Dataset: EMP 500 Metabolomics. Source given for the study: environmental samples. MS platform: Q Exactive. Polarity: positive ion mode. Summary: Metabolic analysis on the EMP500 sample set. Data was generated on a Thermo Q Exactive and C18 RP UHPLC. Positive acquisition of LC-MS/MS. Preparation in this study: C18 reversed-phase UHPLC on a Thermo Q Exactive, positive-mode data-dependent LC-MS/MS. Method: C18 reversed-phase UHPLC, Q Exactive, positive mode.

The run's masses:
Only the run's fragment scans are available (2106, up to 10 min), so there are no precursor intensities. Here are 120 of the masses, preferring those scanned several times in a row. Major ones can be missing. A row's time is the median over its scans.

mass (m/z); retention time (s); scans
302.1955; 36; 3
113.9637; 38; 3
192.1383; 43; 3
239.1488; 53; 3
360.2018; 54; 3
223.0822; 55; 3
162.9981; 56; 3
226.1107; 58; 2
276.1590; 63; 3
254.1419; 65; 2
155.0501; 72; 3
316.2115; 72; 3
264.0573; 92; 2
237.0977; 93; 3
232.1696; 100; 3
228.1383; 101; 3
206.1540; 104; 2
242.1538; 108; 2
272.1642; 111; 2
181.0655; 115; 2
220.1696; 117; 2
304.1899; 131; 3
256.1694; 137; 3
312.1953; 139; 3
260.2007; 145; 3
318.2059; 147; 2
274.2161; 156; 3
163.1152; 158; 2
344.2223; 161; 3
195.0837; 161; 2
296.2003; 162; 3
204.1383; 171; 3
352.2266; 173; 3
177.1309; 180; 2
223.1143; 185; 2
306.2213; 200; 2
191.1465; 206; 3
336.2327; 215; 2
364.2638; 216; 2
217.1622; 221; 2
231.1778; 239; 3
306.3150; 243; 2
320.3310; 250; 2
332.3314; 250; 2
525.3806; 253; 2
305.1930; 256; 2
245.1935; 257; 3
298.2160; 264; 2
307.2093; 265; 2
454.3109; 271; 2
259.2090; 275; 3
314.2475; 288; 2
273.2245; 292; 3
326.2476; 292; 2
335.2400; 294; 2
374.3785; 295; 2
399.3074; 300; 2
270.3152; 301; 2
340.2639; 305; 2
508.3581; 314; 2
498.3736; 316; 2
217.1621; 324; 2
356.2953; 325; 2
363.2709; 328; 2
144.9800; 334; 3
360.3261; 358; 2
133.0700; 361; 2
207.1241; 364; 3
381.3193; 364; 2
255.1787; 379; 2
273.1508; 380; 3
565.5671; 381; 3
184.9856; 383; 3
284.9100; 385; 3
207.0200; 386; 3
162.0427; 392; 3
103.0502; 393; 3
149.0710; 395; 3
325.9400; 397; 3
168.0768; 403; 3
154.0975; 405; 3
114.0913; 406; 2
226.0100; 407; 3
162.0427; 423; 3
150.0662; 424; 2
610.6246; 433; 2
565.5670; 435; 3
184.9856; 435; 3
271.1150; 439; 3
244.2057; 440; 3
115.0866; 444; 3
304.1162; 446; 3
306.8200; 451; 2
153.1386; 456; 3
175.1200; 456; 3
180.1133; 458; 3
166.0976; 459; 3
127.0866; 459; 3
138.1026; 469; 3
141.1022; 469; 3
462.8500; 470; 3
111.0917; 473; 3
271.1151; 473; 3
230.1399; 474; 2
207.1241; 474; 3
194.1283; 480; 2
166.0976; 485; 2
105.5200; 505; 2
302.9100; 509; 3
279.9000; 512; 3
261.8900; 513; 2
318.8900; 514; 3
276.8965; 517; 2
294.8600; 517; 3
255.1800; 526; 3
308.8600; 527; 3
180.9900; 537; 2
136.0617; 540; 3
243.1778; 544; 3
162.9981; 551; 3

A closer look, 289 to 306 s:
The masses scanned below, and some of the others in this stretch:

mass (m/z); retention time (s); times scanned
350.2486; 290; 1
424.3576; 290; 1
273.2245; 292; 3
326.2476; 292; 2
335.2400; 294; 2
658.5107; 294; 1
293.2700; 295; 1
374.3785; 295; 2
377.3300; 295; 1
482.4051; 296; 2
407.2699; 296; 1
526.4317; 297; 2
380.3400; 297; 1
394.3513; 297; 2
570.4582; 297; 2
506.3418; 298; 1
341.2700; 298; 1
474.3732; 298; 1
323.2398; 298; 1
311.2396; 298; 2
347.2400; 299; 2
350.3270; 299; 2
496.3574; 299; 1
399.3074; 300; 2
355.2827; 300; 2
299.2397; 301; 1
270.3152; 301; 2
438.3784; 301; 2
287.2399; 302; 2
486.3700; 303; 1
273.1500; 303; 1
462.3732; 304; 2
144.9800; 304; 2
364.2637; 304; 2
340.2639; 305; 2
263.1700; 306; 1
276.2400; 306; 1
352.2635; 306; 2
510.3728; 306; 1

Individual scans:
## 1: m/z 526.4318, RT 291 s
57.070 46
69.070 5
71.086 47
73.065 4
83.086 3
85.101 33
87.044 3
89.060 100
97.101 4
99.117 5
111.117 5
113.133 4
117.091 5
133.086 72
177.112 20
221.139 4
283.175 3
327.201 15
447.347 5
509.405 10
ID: Tentatively CCCCCCCCCCCCCOCCOCCOCCOCCOCCOCCOCCO or a related isomer (C27H56O8, [M+NH4]+). Class: Organooxygen compounds.
Annotated peaks:
- 509.405 C27H57O8+ (NH3 lost)
- 327.201 C14H31O8+ (C13H29N lost)
- 117.091 C6H13O2+
- 111.117 C8H15+
- 99.117 C7H15+
- 85.101 C6H13+
- 71.086 C5H11+
- 69.070 C5H9+
- 57.070 C4H9+

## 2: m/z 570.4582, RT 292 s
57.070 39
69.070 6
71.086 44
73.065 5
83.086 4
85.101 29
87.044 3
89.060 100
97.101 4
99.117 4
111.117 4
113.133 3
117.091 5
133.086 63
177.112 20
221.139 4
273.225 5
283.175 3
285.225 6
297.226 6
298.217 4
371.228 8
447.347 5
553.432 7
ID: Tentatively CCCCCCCCCCCCCOCCOCCOCCOCCOCCOCCOCCOCCO or a related isomer (C29H60O9, [M+NH4]+). Class: Organooxygen compounds.
Annotated peaks:
- 553.432 C29H61O9+ (NH3 lost)
- 371.228 C16H35O9+ (C13H29N lost)
- 298.217 C20H28NO+
- 221.139 C10H21O5+
- 177.112 C8H17O4+
- 133.086 C6H13O3+
- 117.091 C6H13O2+
- 111.117 C8H15+
- 99.117 C7H15+
- 97.101 C7H13+
- 89.060 C4H9O2+
- 85.101 C6H13+
- 73.065 C4H9O+
- 71.086 C5H11+
- 69.070 C5H9+
- 57.070 C4H9+
Possible structures for C29H60O9 [M+NH4]+ (probability):
- 0.41 CCCCCCCCCCCCCOCCOCCOCCOCCOCCOCCOCCOCCO
- 0.10 CC(C)CCCCCCCCCCOCCOCCOCCOCCOCCOCCOCCOCCO
- 0.49 something else

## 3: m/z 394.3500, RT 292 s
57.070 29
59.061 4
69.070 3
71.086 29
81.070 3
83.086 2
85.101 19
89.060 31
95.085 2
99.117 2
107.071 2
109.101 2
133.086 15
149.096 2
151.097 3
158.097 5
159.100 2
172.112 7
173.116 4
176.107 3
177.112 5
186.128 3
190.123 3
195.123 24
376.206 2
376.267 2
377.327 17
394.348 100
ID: Fragments with one fitting formula: 172.112 C12H14N+, 158.097 C11H12N+, 149.096 C10H13O+, 109.101 C8H13+, 107.071 C4H11O3+, 99.117 C7H15+, 95.085 C7H11+, 89.060 C4H9O2+, 85.101 C6H13+, 83.086 C6H11+, 81.070 C6H9+, 71.086 C5H11+, 69.070 C5H9+, 59.061 C2H7N2+, 57.070 C4H9+.

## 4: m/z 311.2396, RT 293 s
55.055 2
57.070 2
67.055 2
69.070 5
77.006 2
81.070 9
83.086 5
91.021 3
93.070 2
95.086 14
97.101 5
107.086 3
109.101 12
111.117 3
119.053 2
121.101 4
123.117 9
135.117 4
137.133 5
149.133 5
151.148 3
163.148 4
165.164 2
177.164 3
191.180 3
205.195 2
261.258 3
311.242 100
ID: Fragments with one fitting formula: 165.164 C12H21+, 163.148 C12H19+, 151.148 C11H19+, 149.133 C11H17+, 137.133 C10H17+, 135.117 C10H15+, 123.117 C9H15+, 121.101 C9H13+, 111.117 C8H15+, 109.101 C8H13+, 107.086 C8H11+, 97.101 C7H13+, 95.086 C7H11+, 93.070 C7H9+, 83.086 C6H11+, 81.070 C6H9+, 69.070 C5H9+, 67.055 C5H7+, 57.070 C4H9+, 55.055 C4H7+. Formula candidates: C19H35OS+, score 0.14.

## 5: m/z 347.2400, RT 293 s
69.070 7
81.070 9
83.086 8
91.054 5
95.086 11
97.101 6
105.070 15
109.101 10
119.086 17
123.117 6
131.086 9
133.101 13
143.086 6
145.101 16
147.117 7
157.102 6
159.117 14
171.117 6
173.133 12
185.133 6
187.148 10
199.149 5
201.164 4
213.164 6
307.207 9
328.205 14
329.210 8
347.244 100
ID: Fragments with one fitting formula: 173.133 C13H17+, 171.117 C13H15+, 159.117 C12H15+, 157.102 C12H13+, 147.117 C11H15+, 145.101 C11H13+, 143.086 C11H11+, 133.101 C10H13+, 131.086 C10H11+, 123.117 C9H15+, 119.086 C9H11+, 109.101 C8H13+, 105.070 C8H9+, 97.101 C7H13+, 95.086 C7H11+, 91.054 C7H7+, 83.086 C6H11+, 81.070 C6H9+, 69.070 C5H9+.

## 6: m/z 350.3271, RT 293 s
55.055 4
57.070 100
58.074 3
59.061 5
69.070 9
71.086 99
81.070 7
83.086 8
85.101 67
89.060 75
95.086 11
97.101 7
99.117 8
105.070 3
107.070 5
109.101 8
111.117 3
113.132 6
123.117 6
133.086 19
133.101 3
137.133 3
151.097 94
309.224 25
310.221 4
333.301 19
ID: Tentatively 2-[2-(2-tridecoxyethoxy)ethoxy]ethanol, CCCCCCCCCCCCCOCCOCCOCCO or a related isomer (C19H40O4, [M+NH4]+). Class: Organooxygen compounds.
Annotated peaks:
- 333.301 C19H41O4+ (NH3 lost)
- 151.097 C6H15O4+ (C13H29N lost)
- 123.117 C9H15+
- 113.132 C8H17+
- 109.101 C8H13+
- 107.070 C4H11O3+
- 99.117 C7H15+
- 97.101 C7H13+
- 95.086 C7H11+
- 85.101 C6H13+
- 83.086 C6H11+
- 81.070 C6H9+
- 71.086 C5H11+
- 69.070 C5H9+
- 57.070 C4H9+

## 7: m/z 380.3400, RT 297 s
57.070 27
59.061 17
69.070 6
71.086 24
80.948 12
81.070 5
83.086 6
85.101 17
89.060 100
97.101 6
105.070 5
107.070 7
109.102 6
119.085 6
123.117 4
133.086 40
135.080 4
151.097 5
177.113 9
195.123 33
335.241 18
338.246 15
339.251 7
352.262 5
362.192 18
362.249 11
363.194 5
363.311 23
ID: Fragments with one fitting formula: 119.085 C9H11+, 109.102 C8H13+, 107.070 C4H11O3+, 97.101 C7H13+, 89.060 C4H9O2+, 85.101 C6H13+, 83.086 C6H11+, 71.086 C5H11+, 69.070 C5H9+, 59.061 C2H7N2+, 57.070 C4H9+.

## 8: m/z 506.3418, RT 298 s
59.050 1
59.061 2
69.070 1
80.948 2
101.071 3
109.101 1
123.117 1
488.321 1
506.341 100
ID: Fragments with one fitting formula: 123.117 C9H15+, 109.101 C8H13+, 101.071 C4H9N2O+, 69.070 C5H9+, 59.061 C2H7N2+, 59.050 C3H7O+.

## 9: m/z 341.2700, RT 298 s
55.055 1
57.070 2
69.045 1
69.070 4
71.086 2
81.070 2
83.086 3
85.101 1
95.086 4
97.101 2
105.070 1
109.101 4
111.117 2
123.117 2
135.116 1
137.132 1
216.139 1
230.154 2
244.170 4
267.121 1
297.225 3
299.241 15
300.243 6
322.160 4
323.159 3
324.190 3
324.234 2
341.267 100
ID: Composition C20H37O4+; not identified further. A better scan would help confirm this.

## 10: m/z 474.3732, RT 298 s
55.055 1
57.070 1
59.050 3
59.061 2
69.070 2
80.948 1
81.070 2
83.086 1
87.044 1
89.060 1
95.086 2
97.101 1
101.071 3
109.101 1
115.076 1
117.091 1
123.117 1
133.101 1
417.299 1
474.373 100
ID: Fragments with one fitting formula: 133.101 C10H13+, 123.117 C9H15+, 117.091 C6H13O2+, 115.076 C6H11O2+, 109.101 C8H13+, 101.071 C4H9N2O+, 97.101 C7H13+, 95.086 C7H11+, 89.060 C4H9O2+, 87.044 C4H7O2+, 83.086 C6H11+, 81.070 C6H9+, 69.070 C5H9+, 59.061 C2H7N2+, 59.050 C3H7O+, 57.070 C4H9+, 55.055 C4H7+.

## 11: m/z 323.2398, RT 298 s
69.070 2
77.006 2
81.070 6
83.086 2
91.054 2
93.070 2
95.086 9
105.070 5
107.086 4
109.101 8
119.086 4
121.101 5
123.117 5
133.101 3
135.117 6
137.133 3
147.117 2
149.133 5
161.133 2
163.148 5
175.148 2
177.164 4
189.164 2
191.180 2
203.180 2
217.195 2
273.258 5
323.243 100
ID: Fragments with one fitting formula: 163.148 C12H19+, 161.133 C12H17+, 149.133 C11H17+, 147.117 C11H15+, 137.133 C10H17+, 135.117 C10H15+, 133.101 C10H13+, 123.117 C9H15+, 121.101 C9H13+, 119.086 C9H11+, 109.101 C8H13+, 107.086 C8H11+, 105.070 C8H9+, 95.086 C7H11+, 93.070 C7H9+, 91.054 C7H7+, 83.086 C6H11+, 81.070 C6H9+, 69.070 C5H9+. Formula candidates: C20H35OS+, score 0.31.

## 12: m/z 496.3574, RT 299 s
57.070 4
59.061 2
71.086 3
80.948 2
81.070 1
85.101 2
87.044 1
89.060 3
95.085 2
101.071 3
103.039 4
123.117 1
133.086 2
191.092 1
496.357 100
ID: Fragments with one fitting formula: 123.117 C9H15+, 103.039 C4H7O3+, 101.071 C4H9N2O+, 95.085 C7H11+, 89.060 C4H9O2+, 87.044 C4H7O2+, 85.101 C6H13+, 81.070 C6H9+, 71.086 C5H11+, 59.061 C2H7N2+, 57.070 C4H9+.

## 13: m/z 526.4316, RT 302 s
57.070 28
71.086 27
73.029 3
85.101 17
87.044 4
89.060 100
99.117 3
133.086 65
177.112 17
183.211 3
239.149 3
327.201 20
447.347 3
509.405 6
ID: Tentatively CCCCCCCCCCCCCOCCOCCOCCOCCOCCOCCOCCO or a related isomer (C27H56O8, [M+NH4]+). Class: Organooxygen compounds.
Annotated peaks:
- 509.405 C27H57O8+ (NH3 lost)
- 327.201 C14H31O8+ (C13H29N lost)
- 85.101 C6H13+
- 71.086 C5H11+
- 57.070 C4H9+

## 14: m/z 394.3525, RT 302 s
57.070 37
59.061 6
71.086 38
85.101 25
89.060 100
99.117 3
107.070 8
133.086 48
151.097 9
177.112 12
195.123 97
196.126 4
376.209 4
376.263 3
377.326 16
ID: Precursor loses NH3 to 377.326. Fragments with one fitting formula: 107.070 C4H11O3+, 89.060 C4H9O2+, 85.101 C6H13+, 71.086 C5H11+, 59.061 C2H7N2+, 57.070 C4H9+.

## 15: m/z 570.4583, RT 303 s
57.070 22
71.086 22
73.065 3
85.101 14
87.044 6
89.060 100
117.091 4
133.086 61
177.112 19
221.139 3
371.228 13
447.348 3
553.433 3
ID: Tentatively CCCCCCCCCCCCCOCCOCCOCCOCCOCCOCCOCCOCCO or a related isomer (C29H60O9, [M+NH4]+). Class: Organooxygen compounds.
Annotated peaks:
- 371.228 C16H35O9+ (C13H29N lost)
- 177.112 C8H17O4+
- 133.086 C6H13O3+
- 89.060 C4H9O2+
- 87.044 C4H7O2+
- 85.101 C6H13+
- 71.086 C5H11+
- 57.070 C4H9+
Possible structures for C29H60O9 [M+NH4]+ (probability):
- 0.41 CCCCCCCCCCCCCOCCOCCOCCOCCOCCOCCOCCOCCO
- 0.10 CC(C)CCCCCCCCCCOCCOCCOCCOCCOCCOCCOCCOCCO
- 0.49 something else

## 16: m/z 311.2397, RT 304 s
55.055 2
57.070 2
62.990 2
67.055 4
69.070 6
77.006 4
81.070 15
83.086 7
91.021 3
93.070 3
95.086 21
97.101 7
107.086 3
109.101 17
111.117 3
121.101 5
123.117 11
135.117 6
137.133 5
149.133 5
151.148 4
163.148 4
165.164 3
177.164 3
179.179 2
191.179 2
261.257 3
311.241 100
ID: Fragments with one fitting formula: 165.164 C12H21+, 163.148 C12H19+, 151.148 C11H19+, 149.133 C11H17+, 137.133 C10H17+, 135.117 C10H15+, 123.117 C9H15+, 121.101 C9H13+, 111.117 C8H15+, 109.101 C8H13+, 107.086 C8H11+, 97.101 C7H13+, 95.086 C7H11+, 93.070 C7H9+, 83.086 C6H11+, 81.070 C6H9+, 69.070 C5H9+, 67.055 C5H7+, 57.070 C4H9+, 55.055 C4H7+. Formula candidates: C19H35OS+, score 0.16.

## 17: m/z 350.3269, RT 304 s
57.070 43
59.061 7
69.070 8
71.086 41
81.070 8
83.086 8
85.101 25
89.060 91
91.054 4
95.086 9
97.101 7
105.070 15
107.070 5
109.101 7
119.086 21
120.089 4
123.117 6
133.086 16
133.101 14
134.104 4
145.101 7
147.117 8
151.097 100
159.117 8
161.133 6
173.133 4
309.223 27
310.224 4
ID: Tentatively 2-[2-(2-tridecoxyethoxy)ethoxy]ethanol, CCCCCCCCCCCCCOCCOCCOCCO or a related isomer (C19H40O4, [M+NH4]+). Class: Organooxygen compounds.
Annotated peaks:
- 161.133 C12H17+
- 151.097 C6H15O4+ (C13H29N lost)
- 147.117 C11H15+
- 133.101 C10H13+
- 123.117 C9H15+
- 119.086 C9H11+
- 109.101 C8H13+
- 107.070 C4H11O3+
- 105.070 C8H9+
- 97.101 C7H13+
- 95.086 C7H11+
- 85.101 C6H13+
- 83.086 C6H11+
- 81.070 C6H9+
- 71.086 C5H11+
- 69.070 C5H9+
- 57.070 C4H9+

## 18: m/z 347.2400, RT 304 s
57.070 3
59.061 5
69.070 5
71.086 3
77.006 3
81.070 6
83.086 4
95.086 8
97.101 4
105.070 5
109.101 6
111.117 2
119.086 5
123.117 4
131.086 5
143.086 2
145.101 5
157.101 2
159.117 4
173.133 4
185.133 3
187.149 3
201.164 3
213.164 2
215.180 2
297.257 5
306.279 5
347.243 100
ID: Formula candidates: C22H35OS+, score 0.70. Under C22H35OS+: fragments: 297.257 C22H33+, 215.180 C16H23+, 213.164 C16H21+, 201.164 C15H21+, 187.149 C14H19+, 185.133 C14H17+, 173.133 C13H17+, 159.117 C12H15+, 157.101 C12H13+, 145.101 C11H13+, 143.086 C11H11+, 131.086 C10H11+, 123.117 C9H15+, 119.086 C9H11+, 111.117 C8H15+, 109.101 C8H13+, 105.070 C8H9+, 97.101 C7H13+, 95.086 C7H11+, 83.086 C6H11+, 81.070 C6H9+, 77.006 C2H5OS+, 71.086 C5H11+, 69.070 C5H9+, 57.070 C4H9+.

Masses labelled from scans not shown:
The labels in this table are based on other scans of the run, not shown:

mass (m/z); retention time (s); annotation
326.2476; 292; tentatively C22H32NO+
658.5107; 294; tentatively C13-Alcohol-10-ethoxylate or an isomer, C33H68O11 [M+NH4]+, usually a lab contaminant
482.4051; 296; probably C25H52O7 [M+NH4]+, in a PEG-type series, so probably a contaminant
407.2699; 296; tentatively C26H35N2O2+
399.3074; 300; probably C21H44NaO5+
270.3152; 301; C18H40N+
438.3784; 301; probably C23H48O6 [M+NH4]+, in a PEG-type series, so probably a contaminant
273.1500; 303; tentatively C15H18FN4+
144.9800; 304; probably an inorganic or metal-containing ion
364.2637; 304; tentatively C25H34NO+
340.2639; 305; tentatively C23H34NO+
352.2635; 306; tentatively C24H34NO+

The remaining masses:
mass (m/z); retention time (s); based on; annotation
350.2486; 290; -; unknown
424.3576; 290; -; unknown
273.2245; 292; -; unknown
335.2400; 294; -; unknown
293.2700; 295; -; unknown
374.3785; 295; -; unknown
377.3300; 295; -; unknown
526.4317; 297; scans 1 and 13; tentatively CCCCCCCCCCCCCOCCOCCOCCOCCOCCOCCOCCO or an isomer, C27H56O8 [M+NH4]+, usually a lab contaminant
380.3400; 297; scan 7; unknown
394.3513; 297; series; probably an ethoxylated polymer, one of a series 44.026 Da apart in neutral mass
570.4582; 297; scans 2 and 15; tentatively CCCCCCCCCCCCCOCCOCCOCCOCCOCCOCCOCCOCCO or an isomer, C29H60O9 [M+NH4]+, usually a lab contaminant
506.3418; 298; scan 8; unknown
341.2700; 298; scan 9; probably C20H37O4+
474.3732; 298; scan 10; unknown
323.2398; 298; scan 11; unknown
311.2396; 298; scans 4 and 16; unknown
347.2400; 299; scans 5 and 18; unknown
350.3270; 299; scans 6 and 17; tentatively 2-[2-(2-tridecoxyethoxy)ethoxy]ethanol or an isomer, C19H40O4 [M+NH4]+, usually a lab contaminant
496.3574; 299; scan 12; unknown
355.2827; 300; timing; probably [M+Na]+ of the molecule that gives 350.3270 (tentatively 2-[2-(2-tridecoxyethoxy)ethoxy]ethanol or an isomer), usually a lab contaminant
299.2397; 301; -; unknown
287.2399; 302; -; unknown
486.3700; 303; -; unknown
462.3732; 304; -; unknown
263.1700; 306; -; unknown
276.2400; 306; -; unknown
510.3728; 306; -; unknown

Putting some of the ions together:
- At 299 s, 2 masses probably come from one molecule, tentatively 2-[2-(2-tridecoxyethoxy)ethoxy]ethanol or an isomer (C19H40O4), usually a lab contaminant: 350.3270 [M+NH4]+ and 355.2827 [M+Na]+.